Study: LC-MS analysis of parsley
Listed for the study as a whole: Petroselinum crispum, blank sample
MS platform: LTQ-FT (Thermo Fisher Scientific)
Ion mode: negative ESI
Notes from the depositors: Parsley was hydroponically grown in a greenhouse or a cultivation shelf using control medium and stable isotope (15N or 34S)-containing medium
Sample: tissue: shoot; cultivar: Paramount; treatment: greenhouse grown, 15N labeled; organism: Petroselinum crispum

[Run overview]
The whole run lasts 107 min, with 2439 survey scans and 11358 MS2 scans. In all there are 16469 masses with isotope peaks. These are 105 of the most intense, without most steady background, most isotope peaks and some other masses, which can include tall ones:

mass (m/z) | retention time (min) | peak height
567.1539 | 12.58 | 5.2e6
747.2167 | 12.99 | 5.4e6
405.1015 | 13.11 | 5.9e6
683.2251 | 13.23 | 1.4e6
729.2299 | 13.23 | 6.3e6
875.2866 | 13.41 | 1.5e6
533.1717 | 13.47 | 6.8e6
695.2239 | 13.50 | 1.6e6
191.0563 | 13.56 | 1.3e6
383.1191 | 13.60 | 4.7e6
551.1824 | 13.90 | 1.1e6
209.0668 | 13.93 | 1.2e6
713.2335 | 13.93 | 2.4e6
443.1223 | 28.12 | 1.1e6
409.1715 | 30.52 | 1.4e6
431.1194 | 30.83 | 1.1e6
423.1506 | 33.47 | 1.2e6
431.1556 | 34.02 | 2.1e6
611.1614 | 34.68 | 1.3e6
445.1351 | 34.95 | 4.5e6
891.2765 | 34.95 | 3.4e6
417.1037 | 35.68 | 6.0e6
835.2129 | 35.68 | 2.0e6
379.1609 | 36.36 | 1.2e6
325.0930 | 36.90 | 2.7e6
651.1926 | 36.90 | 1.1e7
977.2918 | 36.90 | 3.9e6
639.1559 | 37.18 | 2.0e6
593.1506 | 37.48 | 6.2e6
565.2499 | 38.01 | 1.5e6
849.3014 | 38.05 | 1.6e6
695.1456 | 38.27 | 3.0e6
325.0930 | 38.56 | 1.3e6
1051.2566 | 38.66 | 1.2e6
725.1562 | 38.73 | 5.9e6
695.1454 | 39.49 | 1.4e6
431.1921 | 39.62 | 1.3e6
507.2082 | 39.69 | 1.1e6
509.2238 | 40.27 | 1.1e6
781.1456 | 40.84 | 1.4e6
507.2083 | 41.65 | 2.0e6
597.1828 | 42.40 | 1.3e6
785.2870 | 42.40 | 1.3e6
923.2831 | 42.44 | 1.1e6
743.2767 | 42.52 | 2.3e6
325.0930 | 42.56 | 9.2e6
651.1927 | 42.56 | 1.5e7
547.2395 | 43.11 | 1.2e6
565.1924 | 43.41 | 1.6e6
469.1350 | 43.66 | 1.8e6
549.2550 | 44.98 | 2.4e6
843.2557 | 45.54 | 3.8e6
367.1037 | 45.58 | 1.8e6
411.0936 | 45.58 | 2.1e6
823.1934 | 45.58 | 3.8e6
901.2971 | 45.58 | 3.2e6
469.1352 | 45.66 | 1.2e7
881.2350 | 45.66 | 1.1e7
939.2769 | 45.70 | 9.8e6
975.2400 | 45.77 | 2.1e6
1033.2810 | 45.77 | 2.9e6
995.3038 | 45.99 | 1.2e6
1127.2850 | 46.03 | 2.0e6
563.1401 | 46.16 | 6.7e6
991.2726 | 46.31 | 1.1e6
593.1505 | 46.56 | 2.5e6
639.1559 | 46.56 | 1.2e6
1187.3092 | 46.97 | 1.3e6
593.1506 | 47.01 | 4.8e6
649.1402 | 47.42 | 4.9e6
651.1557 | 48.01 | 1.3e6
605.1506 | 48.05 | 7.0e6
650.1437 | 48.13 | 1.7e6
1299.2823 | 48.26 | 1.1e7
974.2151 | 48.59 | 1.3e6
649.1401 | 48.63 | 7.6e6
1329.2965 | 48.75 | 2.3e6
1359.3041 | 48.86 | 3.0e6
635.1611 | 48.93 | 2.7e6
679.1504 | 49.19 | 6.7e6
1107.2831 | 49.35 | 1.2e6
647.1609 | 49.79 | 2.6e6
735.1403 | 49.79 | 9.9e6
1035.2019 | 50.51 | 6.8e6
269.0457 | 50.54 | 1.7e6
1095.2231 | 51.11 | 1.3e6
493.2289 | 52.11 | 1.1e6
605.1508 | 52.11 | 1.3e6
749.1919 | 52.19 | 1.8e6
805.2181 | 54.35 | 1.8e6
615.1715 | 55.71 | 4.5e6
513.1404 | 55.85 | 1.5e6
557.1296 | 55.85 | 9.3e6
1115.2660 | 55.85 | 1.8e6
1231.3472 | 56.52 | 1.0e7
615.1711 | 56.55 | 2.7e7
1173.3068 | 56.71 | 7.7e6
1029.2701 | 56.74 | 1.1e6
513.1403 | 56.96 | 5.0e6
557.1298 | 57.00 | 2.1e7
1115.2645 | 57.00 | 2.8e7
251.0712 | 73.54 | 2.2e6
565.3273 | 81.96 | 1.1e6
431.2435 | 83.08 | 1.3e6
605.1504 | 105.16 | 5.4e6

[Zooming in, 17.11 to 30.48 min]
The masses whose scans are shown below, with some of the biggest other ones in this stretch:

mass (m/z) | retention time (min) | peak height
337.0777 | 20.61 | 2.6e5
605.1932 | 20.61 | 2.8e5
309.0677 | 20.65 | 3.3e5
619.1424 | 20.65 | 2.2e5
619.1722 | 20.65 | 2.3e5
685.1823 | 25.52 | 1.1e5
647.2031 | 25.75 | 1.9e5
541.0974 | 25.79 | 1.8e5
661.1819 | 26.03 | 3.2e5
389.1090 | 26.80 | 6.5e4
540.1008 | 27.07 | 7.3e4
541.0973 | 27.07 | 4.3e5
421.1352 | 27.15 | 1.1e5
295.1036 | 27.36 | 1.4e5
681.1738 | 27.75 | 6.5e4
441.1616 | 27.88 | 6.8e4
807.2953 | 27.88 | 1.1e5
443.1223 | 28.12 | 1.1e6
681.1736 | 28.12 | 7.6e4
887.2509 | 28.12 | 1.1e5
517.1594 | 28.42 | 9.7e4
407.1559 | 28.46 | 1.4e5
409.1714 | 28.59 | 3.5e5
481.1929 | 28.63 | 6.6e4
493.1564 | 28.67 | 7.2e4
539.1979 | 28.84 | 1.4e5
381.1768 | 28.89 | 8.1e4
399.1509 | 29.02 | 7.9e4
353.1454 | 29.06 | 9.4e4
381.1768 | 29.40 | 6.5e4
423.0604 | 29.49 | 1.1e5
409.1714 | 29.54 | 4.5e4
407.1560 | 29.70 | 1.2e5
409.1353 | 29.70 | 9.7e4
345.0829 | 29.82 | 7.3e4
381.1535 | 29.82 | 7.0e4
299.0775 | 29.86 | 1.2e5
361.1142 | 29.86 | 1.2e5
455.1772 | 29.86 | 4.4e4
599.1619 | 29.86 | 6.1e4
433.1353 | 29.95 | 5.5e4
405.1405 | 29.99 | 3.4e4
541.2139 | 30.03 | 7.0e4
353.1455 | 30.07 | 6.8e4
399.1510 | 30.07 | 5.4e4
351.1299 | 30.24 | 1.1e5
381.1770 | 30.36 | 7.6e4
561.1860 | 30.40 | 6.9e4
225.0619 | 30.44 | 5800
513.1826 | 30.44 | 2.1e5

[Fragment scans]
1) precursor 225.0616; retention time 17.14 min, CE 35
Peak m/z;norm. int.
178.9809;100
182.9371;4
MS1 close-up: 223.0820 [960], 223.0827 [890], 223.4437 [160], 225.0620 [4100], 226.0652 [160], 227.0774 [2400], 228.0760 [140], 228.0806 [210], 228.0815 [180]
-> Ion formula probably C7H13O8-. Some main peaks are unassigned, so the spectrum may be mixed.

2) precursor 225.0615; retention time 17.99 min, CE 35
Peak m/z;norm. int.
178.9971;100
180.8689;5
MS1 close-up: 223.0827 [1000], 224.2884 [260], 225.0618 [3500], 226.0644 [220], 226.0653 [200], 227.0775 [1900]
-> Ion formula probably C7H13O8-. This scan alone may not settle the call. Some main peaks are unassigned, so the spectrum may be mixed.

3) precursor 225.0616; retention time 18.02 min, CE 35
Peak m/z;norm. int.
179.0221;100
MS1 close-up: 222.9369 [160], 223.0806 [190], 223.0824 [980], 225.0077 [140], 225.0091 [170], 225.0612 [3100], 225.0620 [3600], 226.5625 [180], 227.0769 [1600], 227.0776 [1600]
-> Ion formula probably C7H13O8-. This scan alone may not settle the call. Some main peaks are unassigned, so the spectrum may be mixed. The spectrum may be mixed.

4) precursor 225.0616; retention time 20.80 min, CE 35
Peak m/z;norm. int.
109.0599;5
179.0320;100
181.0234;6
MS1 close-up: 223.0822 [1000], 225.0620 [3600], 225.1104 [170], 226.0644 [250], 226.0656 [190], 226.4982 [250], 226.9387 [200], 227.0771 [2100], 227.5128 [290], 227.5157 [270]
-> Composition C7H13O8-; not identified further. This scan alone may not settle the call. Some main peaks are unassigned, so the spectrum may be mixed.

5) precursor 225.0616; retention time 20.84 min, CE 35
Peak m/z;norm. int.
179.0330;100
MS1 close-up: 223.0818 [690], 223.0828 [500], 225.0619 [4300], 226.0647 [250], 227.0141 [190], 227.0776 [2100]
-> Composition C7H13O8-; not identified further. This scan alone may not settle the call. Some main peaks are unassigned, so the spectrum may be mixed.

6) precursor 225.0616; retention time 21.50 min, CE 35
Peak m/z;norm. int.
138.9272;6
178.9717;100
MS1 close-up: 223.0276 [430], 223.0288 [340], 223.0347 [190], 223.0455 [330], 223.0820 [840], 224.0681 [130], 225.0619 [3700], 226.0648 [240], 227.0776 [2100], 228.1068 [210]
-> Ion formula probably C7H13O8-. This scan alone may not settle the call. Some main peaks are unassigned, so the spectrum may be mixed.

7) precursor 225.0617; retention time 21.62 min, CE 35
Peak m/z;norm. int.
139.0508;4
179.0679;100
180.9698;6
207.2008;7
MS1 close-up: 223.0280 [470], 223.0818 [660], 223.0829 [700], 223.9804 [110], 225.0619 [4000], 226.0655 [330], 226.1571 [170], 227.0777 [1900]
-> Ion formula probably C7H13O8-. This scan alone may not settle the call. Some main peaks are unassigned, so the spectrum may be mixed.

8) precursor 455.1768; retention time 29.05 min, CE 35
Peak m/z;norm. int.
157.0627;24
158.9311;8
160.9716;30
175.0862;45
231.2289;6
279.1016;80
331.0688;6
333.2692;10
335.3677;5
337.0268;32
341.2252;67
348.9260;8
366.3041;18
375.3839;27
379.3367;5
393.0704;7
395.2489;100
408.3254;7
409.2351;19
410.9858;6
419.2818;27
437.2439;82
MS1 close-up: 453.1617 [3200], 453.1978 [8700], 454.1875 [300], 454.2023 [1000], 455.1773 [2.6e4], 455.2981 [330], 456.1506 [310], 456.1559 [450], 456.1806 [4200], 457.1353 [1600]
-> Ion formula probably C18H31O13-. This ion alone may not settle the call. Some main peaks are unassigned, so the spectrum may be mixed.

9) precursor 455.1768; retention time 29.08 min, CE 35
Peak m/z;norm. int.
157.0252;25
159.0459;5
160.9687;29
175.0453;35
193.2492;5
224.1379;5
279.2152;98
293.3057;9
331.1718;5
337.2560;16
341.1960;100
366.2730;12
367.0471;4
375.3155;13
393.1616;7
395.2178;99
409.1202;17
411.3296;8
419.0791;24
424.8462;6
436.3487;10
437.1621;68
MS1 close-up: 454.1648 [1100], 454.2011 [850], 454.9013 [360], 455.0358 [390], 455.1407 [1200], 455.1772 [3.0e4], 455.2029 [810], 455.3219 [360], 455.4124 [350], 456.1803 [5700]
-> Ion formula probably C18H31O13-. This ion alone may not settle the call. Some main peaks are unassigned, so the spectrum may be mixed.

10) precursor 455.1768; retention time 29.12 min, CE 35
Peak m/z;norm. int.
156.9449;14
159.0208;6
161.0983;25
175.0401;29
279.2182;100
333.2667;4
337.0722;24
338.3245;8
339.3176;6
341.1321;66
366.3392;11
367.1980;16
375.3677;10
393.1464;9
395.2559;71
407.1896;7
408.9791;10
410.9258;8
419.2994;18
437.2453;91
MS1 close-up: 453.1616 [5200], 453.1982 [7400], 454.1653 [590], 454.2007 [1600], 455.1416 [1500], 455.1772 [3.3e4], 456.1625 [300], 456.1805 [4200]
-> Ion formula probably C18H31O13-.

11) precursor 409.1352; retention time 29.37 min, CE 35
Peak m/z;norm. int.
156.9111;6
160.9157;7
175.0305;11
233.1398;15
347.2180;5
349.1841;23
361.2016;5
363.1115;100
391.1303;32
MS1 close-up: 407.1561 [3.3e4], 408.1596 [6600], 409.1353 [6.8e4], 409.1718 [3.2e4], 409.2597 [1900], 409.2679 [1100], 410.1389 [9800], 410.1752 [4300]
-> Ion formula probably C16H25O12-. This ion alone may not settle the call. Some main peaks are unassigned, so the spectrum may be mixed.

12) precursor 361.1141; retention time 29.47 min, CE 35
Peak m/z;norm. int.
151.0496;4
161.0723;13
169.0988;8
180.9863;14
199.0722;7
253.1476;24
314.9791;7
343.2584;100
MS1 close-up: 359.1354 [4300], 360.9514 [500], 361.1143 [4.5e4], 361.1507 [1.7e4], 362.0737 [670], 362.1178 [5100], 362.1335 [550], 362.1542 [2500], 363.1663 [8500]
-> Ion formula probably C15H21O10-. This ion alone may not settle the call. Some main peaks are unassigned, so the spectrum may be mixed.

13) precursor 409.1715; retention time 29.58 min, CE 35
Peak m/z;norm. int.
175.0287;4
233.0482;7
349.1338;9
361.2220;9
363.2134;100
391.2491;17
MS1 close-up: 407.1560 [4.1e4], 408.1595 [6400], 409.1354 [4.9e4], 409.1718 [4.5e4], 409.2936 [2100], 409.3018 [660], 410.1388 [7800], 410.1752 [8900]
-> Ion formula probably C17H29O11-. This scan alone may not settle the call. Some main peaks are unassigned, so the spectrum may be mixed. The spectrum may be mixed.

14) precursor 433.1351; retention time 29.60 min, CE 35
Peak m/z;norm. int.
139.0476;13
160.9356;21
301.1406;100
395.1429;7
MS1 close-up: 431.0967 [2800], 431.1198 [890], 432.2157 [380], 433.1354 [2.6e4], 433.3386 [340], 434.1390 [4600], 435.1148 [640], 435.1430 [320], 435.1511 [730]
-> Ion formula probably C18H25O12-. This scan alone may not settle the call. Some main peaks are unassigned, so the spectrum may be mixed.

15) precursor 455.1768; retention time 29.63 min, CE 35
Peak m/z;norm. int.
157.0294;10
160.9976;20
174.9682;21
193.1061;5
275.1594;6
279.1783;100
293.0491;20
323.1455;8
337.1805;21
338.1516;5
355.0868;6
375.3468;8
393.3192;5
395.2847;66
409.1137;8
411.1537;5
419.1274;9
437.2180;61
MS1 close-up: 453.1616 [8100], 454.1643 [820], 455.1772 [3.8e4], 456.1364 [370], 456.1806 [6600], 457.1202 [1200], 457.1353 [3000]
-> Ion formula probably C18H31O13-. This scan alone may not settle the call. Some main peaks are unassigned, so the spectrum may be mixed.

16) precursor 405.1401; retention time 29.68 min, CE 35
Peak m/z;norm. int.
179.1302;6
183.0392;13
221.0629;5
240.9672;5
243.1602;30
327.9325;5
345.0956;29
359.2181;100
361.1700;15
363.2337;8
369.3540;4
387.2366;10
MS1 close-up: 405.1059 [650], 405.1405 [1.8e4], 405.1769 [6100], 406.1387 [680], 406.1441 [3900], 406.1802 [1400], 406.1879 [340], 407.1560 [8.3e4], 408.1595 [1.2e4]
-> Ion formula probably C17H25O11-. This scan alone may not settle the call. Some main peaks are unassigned, so the spectrum may be mixed.

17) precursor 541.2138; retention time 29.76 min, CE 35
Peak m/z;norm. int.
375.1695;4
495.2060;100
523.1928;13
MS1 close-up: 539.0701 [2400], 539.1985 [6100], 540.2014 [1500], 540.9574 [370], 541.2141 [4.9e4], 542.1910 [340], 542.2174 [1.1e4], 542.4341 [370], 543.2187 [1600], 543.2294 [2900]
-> Ion formula probably C22H37O15-.

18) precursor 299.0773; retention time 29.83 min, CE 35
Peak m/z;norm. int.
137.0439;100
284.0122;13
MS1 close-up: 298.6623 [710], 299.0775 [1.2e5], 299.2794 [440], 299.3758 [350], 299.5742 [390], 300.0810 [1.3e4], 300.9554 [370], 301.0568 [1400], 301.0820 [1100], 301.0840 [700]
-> Ion formula probably C13H15O8-. This scan alone may not settle the call. Some main peaks are unassigned, so the spectrum may be mixed.

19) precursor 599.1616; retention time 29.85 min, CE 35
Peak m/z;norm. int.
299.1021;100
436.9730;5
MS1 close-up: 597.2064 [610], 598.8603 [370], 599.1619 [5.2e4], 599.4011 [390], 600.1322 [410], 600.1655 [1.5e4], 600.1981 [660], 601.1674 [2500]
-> Comes out with scan 18, and together they fit one molecule, C13H16O8, as [M-H]- there and [2M-H]- here. The ion is then C26H31O16-.

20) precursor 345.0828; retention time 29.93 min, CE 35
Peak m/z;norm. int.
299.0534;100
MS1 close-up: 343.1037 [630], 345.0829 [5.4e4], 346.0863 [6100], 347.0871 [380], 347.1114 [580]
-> Appears at about the same time as scan 18, and the two masses fit one molecule, C13H16O8, as [M-H]- there and [M+HCOO]- here. So this ion is probably C14H17O10-.

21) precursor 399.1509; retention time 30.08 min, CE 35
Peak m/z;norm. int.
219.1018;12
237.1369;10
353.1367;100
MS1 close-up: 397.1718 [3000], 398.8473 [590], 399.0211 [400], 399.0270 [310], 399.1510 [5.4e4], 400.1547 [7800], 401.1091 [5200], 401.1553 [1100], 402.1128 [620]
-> Composition C15H27O12-; not identified further. This scan alone may not settle the call. Some main peaks are unassigned, so the spectrum may be mixed.

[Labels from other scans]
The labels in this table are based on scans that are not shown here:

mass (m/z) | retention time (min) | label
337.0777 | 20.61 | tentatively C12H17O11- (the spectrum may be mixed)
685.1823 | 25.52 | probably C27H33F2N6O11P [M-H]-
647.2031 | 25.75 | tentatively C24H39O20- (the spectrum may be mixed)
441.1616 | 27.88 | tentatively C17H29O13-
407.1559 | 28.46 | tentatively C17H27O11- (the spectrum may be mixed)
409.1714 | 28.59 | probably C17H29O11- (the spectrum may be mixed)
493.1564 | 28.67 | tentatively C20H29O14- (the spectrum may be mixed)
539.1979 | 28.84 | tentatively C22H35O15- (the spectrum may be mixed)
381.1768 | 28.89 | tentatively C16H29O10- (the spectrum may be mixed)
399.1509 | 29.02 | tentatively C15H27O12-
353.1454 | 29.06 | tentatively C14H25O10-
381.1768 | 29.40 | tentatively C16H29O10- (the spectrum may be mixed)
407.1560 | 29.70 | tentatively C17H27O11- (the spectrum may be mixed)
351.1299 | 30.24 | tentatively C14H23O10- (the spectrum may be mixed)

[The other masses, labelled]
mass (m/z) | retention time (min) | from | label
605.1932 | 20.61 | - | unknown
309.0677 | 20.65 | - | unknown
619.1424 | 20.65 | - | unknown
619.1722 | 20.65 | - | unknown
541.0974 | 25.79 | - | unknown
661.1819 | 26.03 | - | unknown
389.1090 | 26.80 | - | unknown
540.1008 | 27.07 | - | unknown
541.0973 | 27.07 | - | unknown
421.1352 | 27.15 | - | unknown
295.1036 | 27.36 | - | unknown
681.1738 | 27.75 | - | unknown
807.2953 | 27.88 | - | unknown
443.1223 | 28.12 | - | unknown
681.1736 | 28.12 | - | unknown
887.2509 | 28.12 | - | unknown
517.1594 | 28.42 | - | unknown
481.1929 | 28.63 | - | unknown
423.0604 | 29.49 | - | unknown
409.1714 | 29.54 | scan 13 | tentatively C17H29O11- (the spectrum may be mixed)
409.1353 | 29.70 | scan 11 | tentatively C16H25O12- (the spectrum may be mixed)
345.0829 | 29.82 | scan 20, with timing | probably [M+HCOO]- of the molecule that gives 299.0775 (tentatively C13H16O8)
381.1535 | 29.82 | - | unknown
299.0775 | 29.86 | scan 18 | tentatively C13H15O8- (the spectrum may be mixed), which with 345.0829 and 599.1619 fits [M-H]- of C13H16O8
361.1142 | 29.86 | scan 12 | tentatively C15H21O10- (the spectrum may be mixed)
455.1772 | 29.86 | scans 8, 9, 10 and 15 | tentatively C18H31O13- (the spectrum may be mixed)
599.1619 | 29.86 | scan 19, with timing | probably [2M-H]- of the molecule that gives 299.0775 (tentatively C13H16O8)
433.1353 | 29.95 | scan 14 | tentatively C18H25O12- (the spectrum may be mixed)
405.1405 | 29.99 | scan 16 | tentatively C17H25O11- (the spectrum may be mixed)
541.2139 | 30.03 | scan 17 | tentatively C22H37O15-
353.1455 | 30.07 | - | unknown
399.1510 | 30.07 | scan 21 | probably C15H27O12- (the spectrum may be mixed)
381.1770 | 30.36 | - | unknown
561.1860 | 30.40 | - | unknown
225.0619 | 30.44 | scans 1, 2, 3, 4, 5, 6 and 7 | tentatively C7H13O8- (the spectrum may be mixed)
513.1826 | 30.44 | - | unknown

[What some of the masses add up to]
- At 29.86 min, 3 masses probably come from one molecule, C13H16O8: 299.0775 [M-H]-, 345.0829 [M+HCOO]- and 599.1619 [2M-H]-.